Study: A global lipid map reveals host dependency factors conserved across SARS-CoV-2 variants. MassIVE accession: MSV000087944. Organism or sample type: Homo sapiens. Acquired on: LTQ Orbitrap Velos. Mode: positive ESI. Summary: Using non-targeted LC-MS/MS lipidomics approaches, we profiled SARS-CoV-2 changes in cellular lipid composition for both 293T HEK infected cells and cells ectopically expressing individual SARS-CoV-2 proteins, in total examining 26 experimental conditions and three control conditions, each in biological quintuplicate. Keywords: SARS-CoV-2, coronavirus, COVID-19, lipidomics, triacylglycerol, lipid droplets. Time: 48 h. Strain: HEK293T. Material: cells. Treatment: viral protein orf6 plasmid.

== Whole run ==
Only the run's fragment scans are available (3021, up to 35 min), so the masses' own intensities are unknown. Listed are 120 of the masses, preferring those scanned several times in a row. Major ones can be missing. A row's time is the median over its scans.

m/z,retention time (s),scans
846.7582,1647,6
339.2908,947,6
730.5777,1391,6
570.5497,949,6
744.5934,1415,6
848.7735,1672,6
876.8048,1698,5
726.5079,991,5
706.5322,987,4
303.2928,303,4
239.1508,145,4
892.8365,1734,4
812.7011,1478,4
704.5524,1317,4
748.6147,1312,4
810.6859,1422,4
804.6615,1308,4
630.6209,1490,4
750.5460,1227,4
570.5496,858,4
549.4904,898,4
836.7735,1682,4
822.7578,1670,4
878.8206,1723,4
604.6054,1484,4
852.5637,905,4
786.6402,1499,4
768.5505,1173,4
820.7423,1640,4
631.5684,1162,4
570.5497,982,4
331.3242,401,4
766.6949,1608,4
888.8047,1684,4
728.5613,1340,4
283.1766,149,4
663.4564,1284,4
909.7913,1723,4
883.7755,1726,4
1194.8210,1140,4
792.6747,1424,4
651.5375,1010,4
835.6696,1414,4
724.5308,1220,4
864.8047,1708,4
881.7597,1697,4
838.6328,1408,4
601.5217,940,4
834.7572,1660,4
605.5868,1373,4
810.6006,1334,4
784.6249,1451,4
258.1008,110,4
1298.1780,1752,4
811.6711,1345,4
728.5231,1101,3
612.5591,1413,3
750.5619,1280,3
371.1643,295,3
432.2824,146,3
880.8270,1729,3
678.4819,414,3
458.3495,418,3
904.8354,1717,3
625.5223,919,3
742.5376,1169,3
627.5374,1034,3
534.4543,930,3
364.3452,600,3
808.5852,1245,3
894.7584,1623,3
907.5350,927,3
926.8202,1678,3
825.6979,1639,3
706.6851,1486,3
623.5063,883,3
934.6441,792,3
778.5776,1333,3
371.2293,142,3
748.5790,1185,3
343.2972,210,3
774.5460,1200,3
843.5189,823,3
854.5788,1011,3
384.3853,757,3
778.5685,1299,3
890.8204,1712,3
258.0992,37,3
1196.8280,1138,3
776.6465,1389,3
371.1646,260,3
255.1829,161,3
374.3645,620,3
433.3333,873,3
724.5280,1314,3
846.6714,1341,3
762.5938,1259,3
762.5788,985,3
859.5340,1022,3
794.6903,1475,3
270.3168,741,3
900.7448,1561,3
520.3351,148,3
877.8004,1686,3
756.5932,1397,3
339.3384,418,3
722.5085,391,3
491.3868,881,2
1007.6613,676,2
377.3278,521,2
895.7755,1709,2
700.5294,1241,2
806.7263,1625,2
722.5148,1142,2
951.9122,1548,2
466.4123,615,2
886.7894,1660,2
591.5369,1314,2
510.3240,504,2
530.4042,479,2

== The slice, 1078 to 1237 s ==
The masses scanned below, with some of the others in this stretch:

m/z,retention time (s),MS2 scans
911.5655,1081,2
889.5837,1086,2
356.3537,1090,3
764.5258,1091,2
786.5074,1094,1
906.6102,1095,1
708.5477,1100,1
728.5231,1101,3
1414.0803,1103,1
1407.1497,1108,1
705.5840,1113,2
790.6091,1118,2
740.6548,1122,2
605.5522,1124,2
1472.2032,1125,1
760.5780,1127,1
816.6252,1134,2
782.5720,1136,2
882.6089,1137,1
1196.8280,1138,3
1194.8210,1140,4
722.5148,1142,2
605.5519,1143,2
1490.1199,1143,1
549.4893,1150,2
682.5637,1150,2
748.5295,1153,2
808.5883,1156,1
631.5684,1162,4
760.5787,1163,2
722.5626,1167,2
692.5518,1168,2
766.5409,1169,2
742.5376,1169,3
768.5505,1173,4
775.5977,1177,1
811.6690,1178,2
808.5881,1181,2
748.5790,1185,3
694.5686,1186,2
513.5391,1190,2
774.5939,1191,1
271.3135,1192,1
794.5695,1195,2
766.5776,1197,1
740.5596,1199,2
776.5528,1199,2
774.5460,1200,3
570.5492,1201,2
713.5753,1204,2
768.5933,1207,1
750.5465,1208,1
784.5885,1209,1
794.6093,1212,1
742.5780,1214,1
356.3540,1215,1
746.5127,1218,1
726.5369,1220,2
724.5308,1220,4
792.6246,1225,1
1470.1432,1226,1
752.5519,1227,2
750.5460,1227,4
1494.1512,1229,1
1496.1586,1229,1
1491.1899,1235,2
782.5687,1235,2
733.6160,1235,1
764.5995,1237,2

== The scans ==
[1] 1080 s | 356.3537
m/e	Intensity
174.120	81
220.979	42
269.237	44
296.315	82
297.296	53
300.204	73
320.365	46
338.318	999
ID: The ion is C22H46NO2+.

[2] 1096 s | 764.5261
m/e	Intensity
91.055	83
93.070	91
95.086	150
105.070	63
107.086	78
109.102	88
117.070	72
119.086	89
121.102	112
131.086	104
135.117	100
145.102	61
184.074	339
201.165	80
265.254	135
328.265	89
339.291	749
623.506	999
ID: The ion is C43H75NO8P+. Class: Glycerophospholipids.
Peak formulas, by exact mass: 91.055 C7H7+ | 93.070 C7H9+ | 95.086 C7H11+ | 105.070 C8H9+ | 107.086 C8H11+ | 109.102 C8H13+ | 117.070 C9H9+ | 119.086 C9H11+ | 121.102 C9H13+ | 131.086 C10H11+ | 135.117 C10H15+ | 145.102 C11H13+ | 184.074 C5H15NO4P+ | 201.165 C15H21+ | 265.254 C18H33O+ | 328.265 C22H34NO+ | 339.291 C21H39O3+ | 623.506 C41H67O4+

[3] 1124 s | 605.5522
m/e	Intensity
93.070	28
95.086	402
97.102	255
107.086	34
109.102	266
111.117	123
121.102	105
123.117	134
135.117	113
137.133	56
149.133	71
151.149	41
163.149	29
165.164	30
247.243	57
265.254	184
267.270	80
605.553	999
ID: Likely formula C39H74O5 ([M+H-H2O]+, ion C39H73O4+). Class: Glycerolipids.
Peak formulas, by exact mass: 93.070 C7H9+ | 95.086 C7H11+ | 97.102 C7H13+ | 107.086 C8H11+ | 109.102 C8H13+ | 111.117 C8H15+ | 121.102 C9H13+ | 123.117 C9H15+ | 135.117 C10H15+ | 137.133 C10H17+ | 149.133 C11H17+ | 151.149 C11H19+ | 163.149 C12H19+ | 165.164 C12H21+ | 247.243 C18H31+ | 265.254 C18H33O+ | 267.270 C18H35O+ | 605.553 C39H73O4+ (precursor)

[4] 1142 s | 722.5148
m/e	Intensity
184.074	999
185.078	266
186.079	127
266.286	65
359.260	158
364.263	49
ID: The ion is C41H73NO7P+. Class: Glycerophospholipids.
Peak formulas, by exact mass: 184.074 C5H15NO4P+ | 266.286 C18H36N+ | 359.260 C23H35O3+ | 364.263 C18H39NO4P+

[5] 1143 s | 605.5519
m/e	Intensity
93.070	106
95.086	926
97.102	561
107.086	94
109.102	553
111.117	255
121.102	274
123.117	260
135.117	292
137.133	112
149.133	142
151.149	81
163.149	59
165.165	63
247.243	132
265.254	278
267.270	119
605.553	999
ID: Likely formula C39H74O5 ([M+H-H2O]+, ion C39H73O4+).
Peak formulas, by exact mass: 93.070 C7H9+ | 95.086 C7H11+ | 97.102 C7H13+ | 107.086 C8H11+ | 109.102 C8H13+ | 111.117 C8H15+ | 121.102 C9H13+ | 123.117 C9H15+ | 135.117 C10H15+ | 137.133 C10H17+ | 149.133 C11H17+ | 151.149 C11H19+ | 163.149 C12H19+ | 165.165 C12H21+ | 247.243 C18H31+ | 265.254 C18H33O+ | 267.270 C18H35O+ | 605.553 C39H73O4+ (precursor)

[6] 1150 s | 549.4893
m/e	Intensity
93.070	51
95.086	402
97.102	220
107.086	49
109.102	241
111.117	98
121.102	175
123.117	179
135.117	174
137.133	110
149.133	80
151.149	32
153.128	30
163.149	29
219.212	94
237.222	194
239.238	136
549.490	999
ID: Likely formula C35H66O5 ([M+H-H2O]+, ion C35H65O4+).
Peak formulas, by exact mass: 93.070 C7H9+ | 95.086 C7H11+ | 97.102 C7H13+ | 107.086 C8H11+ | 109.102 C8H13+ | 111.117 C8H15+ | 121.102 C9H13+ | 123.117 C9H15+ | 135.117 C10H15+ | 137.133 C10H17+ | 149.133 C11H17+ | 151.149 C11H19+ | 153.128 C10H17O+ | 163.149 C12H19+ | 219.212 C16H27+ | 237.222 C16H29O+ | 239.238 C16H31O+ | 549.490 C35H65O4+ (precursor)

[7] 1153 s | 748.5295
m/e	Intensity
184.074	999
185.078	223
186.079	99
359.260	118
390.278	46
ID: The ion is C43H75NO7P+. Class: Glycerophospholipids.
Peak formulas, by exact mass: 184.074 C5H15NO4P+ | 359.260 C23H35O3+ | 390.278 C20H41NO4P+

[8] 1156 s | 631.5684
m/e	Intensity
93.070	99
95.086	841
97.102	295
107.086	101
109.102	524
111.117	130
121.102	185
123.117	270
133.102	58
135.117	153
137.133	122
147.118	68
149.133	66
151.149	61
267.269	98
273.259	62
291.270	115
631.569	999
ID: Ion formula probably C41H75O4+.
Peak formulas, by exact mass: 93.070 C7H9+ | 95.086 C7H11+ | 97.102 C7H13+ | 107.086 C8H11+ | 109.102 C8H13+ | 111.117 C8H15+ | 121.102 C9H13+ | 123.117 C9H15+ | 133.102 C10H13+ | 135.117 C10H15+ | 137.133 C10H17+ | 147.118 C11H15+ | 149.133 C11H17+ | 151.149 C11H19+ | 267.269 C18H35O+ | 273.259 C20H33+ | 291.270 C20H35O+ | 631.569 C41H75O4+ (precursor)

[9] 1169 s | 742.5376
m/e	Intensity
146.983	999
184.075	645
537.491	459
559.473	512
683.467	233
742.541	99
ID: Probably PC 31:0, C39H78NO8P, as [M+Na]+.
Peak formulas, by exact mass: 146.983 C2H5NaO4P+ | 537.491 C34H65O4+ | 683.467 C36H69NaO8P+ (C3H9N lost) | 742.541 C39H78NNaO8P+ (precursor)

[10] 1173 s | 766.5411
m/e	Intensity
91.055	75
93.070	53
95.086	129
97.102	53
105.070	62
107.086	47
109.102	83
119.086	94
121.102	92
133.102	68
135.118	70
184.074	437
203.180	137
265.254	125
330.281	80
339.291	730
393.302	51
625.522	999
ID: The ion is C43H77NO8P+. Class: Glycerophospholipids.
Peak formulas, by exact mass: 91.055 C7H7+ | 93.070 C7H9+ | 95.086 C7H11+ | 97.102 C7H13+ | 105.070 C8H9+ | 107.086 C8H11+ | 109.102 C8H13+ | 119.086 C9H11+ | 121.102 C9H13+ | 133.102 C10H13+ | 135.118 C10H15+ | 184.074 C5H15NO4P+ | 203.180 C15H23+ | 265.254 C18H33O+ | 330.281 C22H36NO+ | 339.291 C21H39O3+ | 393.302 C24H41O4+ | 625.522 C41H69O4+

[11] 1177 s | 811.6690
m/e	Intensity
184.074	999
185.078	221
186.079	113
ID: SM 42:3;O2, C47H91N2O6P, [M+H]+; sphingomyelin by its class-specific fragments.
Peak formulas, by exact mass: 184.074 C5H15NO4P+

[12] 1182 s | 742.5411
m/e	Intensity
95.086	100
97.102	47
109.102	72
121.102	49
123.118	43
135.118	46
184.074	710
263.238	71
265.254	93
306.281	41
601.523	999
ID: The ion is C41H77NO8P+. Class: Glycerophospholipids.
Peak formulas, by exact mass: 95.086 C7H11+ | 97.102 C7H13+ | 109.102 C8H13+ | 121.102 C9H13+ | 123.118 C9H15+ | 135.118 C10H15+ | 184.074 C5H15NO4P+ | 263.238 C18H31O+ | 265.254 C18H33O+ | 306.281 C20H36NO+ | 601.523 C39H69O4+

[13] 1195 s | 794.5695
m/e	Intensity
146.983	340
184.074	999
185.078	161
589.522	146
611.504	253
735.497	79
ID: Ion formula probably C43H82NNaO8P+. Class: Glycerophospholipids.
Peak formulas, by exact mass: 146.983 C2H5NaO4P+ | 589.522 C38H69O4+ | 735.497 C40H73NaO8P+ (C3H9N lost)

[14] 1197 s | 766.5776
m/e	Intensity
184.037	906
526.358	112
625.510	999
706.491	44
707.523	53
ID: Ion formula probably C44H81NO7P+. Class: Glycerophospholipids.
Peak formulas, by exact mass: 184.037 C4H11NO5P+ | 625.510 C40H67NO4+•

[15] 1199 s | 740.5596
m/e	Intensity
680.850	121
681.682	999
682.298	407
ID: Ion formula probably C40H80NNaO7P+. This scan alone may not settle the call. Some main peaks are unassigned, so the spectrum may be mixed.

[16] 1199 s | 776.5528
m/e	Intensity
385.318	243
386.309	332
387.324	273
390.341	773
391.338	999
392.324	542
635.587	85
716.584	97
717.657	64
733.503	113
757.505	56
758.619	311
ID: Ion formula probably C45H77NO7P+. The selected precursor is its M+2 isotope peak.

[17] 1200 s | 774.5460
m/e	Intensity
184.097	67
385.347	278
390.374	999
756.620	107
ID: The ion is C45H77NO7P+. Class: Glycerophospholipids. This scan alone may not settle the call.
Peak formulas, by exact mass: 184.097 C9H14NO3+ | 390.374 C26H48NO+

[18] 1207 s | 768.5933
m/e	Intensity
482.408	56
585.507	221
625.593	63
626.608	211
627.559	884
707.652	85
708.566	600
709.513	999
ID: Ion formula probably C44H83NO7P+. This scan alone may not settle the call.

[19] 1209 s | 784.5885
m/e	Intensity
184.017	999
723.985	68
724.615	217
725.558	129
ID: Tentatively the lipid PC 36:3 (C44H82NO8P, [M+H]+). This scan alone may not settle the call.
Peak formulas, by exact mass: 184.017 C7H7NO3P+

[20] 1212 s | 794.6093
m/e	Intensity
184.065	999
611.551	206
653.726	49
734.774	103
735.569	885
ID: Tentatively the lipid PC 38:3 (C46H86NO8P, [M+H-H2O]+).

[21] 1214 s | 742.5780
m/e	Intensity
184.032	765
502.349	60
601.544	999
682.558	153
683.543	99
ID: Ion formula probably C42H81NO7P+. This scan alone may not settle the call.

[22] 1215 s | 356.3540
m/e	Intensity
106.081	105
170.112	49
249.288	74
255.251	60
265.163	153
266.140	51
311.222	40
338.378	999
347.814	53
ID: Ion formula probably C22H46NO2+. Some main peaks are unassigned, so the spectrum may be mixed.

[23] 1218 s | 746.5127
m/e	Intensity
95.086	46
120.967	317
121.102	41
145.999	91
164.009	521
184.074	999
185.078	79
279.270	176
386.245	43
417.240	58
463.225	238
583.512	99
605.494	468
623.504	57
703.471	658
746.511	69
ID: Ion formula probably C41H74NNaO7P+. Class: Glycerophospholipids.
Peak formulas, by exact mass: 95.086 C7H11+ | 121.102 C9H13+ | 145.999 C2H6NNaO3P+ | 164.009 C2H8NNaO4P+ | 279.270 C19H35O+ | 386.245 C18H38NNaO4P+ | 417.240 C19H39NaO6P+ | 463.225 C23H37NaO6P+ | 583.512 C39H67O3+ | 703.471 C39H69NaO7P+ (C2H5N lost) | 746.511 C41H74NNaO7P+ (precursor)

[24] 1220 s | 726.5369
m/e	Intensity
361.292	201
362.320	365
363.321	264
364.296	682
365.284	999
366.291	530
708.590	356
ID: Ion formula probably C41H75NO7P+. The selected precursor is its M+2 isotope peak.

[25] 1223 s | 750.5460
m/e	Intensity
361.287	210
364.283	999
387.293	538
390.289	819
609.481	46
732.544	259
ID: The ion is C43H77NO7P+. This scan alone may not settle the call.

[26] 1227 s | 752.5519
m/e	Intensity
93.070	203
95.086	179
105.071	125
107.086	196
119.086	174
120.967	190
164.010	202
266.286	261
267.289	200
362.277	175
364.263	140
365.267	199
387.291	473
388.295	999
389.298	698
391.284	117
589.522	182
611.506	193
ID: Small ions: 119.086 C9H11+, 107.086 C8H11+, 95.086 C7H11+, 93.070 C7H9+. No confident formula. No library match.

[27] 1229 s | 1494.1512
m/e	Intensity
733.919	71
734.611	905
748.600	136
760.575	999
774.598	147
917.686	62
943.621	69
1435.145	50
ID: Ion formula probably C80H164N2NaO16P2+. This ion alone may not settle the call. Some main peaks are unassigned, so the spectrum may be mixed.

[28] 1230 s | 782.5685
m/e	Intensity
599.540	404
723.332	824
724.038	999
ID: The ion is C42H82NNaO8P+. This scan alone may not settle the call. Some main peaks are unassigned, so the spectrum may be mixed.

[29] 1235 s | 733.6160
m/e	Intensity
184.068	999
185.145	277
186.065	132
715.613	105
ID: Ion formula probably C41H84N2O6P+. The selected precursor is its M+2 isotope peak.

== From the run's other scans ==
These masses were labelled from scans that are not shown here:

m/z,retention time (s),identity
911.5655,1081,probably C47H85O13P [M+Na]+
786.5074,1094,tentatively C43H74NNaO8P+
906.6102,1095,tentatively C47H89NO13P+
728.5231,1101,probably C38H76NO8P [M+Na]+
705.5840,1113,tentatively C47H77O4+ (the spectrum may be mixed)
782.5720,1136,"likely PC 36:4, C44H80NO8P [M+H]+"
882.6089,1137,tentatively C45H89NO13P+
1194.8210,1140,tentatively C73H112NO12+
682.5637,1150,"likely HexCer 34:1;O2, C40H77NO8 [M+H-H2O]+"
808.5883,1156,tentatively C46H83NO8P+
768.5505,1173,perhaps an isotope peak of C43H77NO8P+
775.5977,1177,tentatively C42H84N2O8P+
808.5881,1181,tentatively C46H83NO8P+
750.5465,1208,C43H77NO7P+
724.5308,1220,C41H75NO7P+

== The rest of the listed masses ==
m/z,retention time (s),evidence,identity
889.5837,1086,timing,probably [M+H]+ of the molecule that gives 911.5655 (C47H85O13P)
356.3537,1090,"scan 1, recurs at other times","C22H46NO2+ (perhaps background, or a peak's tail)"
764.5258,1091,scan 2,C43H75NO8P+
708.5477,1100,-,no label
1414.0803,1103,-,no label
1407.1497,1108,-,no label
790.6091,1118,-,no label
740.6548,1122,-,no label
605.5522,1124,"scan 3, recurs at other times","probably C39H74O5 [M+H-H2O]+ (perhaps background, or a peak's tail)"
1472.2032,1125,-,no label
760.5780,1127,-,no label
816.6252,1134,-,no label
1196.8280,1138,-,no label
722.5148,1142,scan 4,C41H73NO7P+
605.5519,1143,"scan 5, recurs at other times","probably C39H74O5 [M+H-H2O]+ (perhaps background, or a peak's tail)"
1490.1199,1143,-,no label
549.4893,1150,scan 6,probably C35H66O5 [M+H-H2O]+
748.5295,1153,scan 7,C43H75NO7P+
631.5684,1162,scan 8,tentatively C41H75O4+
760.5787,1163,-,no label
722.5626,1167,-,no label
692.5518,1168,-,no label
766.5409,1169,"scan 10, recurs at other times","C43H77NO8P+ (perhaps background, or a peak's tail)"
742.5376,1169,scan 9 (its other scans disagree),"likely PC 31:0, C39H78NO8P [M+Na]+"
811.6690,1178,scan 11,"SM 42:3;O2, C47H91N2O6P [M+H]+"
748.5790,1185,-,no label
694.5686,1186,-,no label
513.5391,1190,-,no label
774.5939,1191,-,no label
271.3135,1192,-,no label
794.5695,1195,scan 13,tentatively C43H82NNaO8P+
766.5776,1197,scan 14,tentatively C44H81NO7P+
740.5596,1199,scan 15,tentatively C40H80NNaO7P+ (the spectrum may be mixed)
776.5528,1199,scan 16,perhaps an isotope peak of C45H77NO7P+
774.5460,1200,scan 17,probably C45H77NO7P+
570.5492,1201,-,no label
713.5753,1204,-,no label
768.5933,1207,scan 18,tentatively C44H83NO7P+
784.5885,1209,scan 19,"tentatively PC 36:3, C44H82NO8P [M+H]+"
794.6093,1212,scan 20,"tentatively PC 38:3, C46H86NO8P [M+H-H2O]+"
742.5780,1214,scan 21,tentatively C42H81NO7P+
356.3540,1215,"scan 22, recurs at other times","tentatively C22H46NO2+ (the spectrum may be mixed) (perhaps background, or a peak's tail)"
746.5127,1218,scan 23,tentatively C41H74NNaO7P+
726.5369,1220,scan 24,perhaps an isotope peak of C41H75NO7P+
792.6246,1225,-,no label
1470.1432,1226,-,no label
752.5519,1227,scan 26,no label
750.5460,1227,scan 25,probably C43H77NO7P+
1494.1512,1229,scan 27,tentatively C80H164N2NaO16P2+ (the spectrum may be mixed)
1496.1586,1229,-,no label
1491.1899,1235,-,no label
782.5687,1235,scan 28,probably C42H82NNaO8P+ (the spectrum may be mixed)
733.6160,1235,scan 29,perhaps an isotope peak of C41H84N2O6P+
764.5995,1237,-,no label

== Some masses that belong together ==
- At 1081 s, 2 masses probably come from one molecule, C47H85O13P: 911.5655 [M+Na]+ and 889.5837 [M+H]+.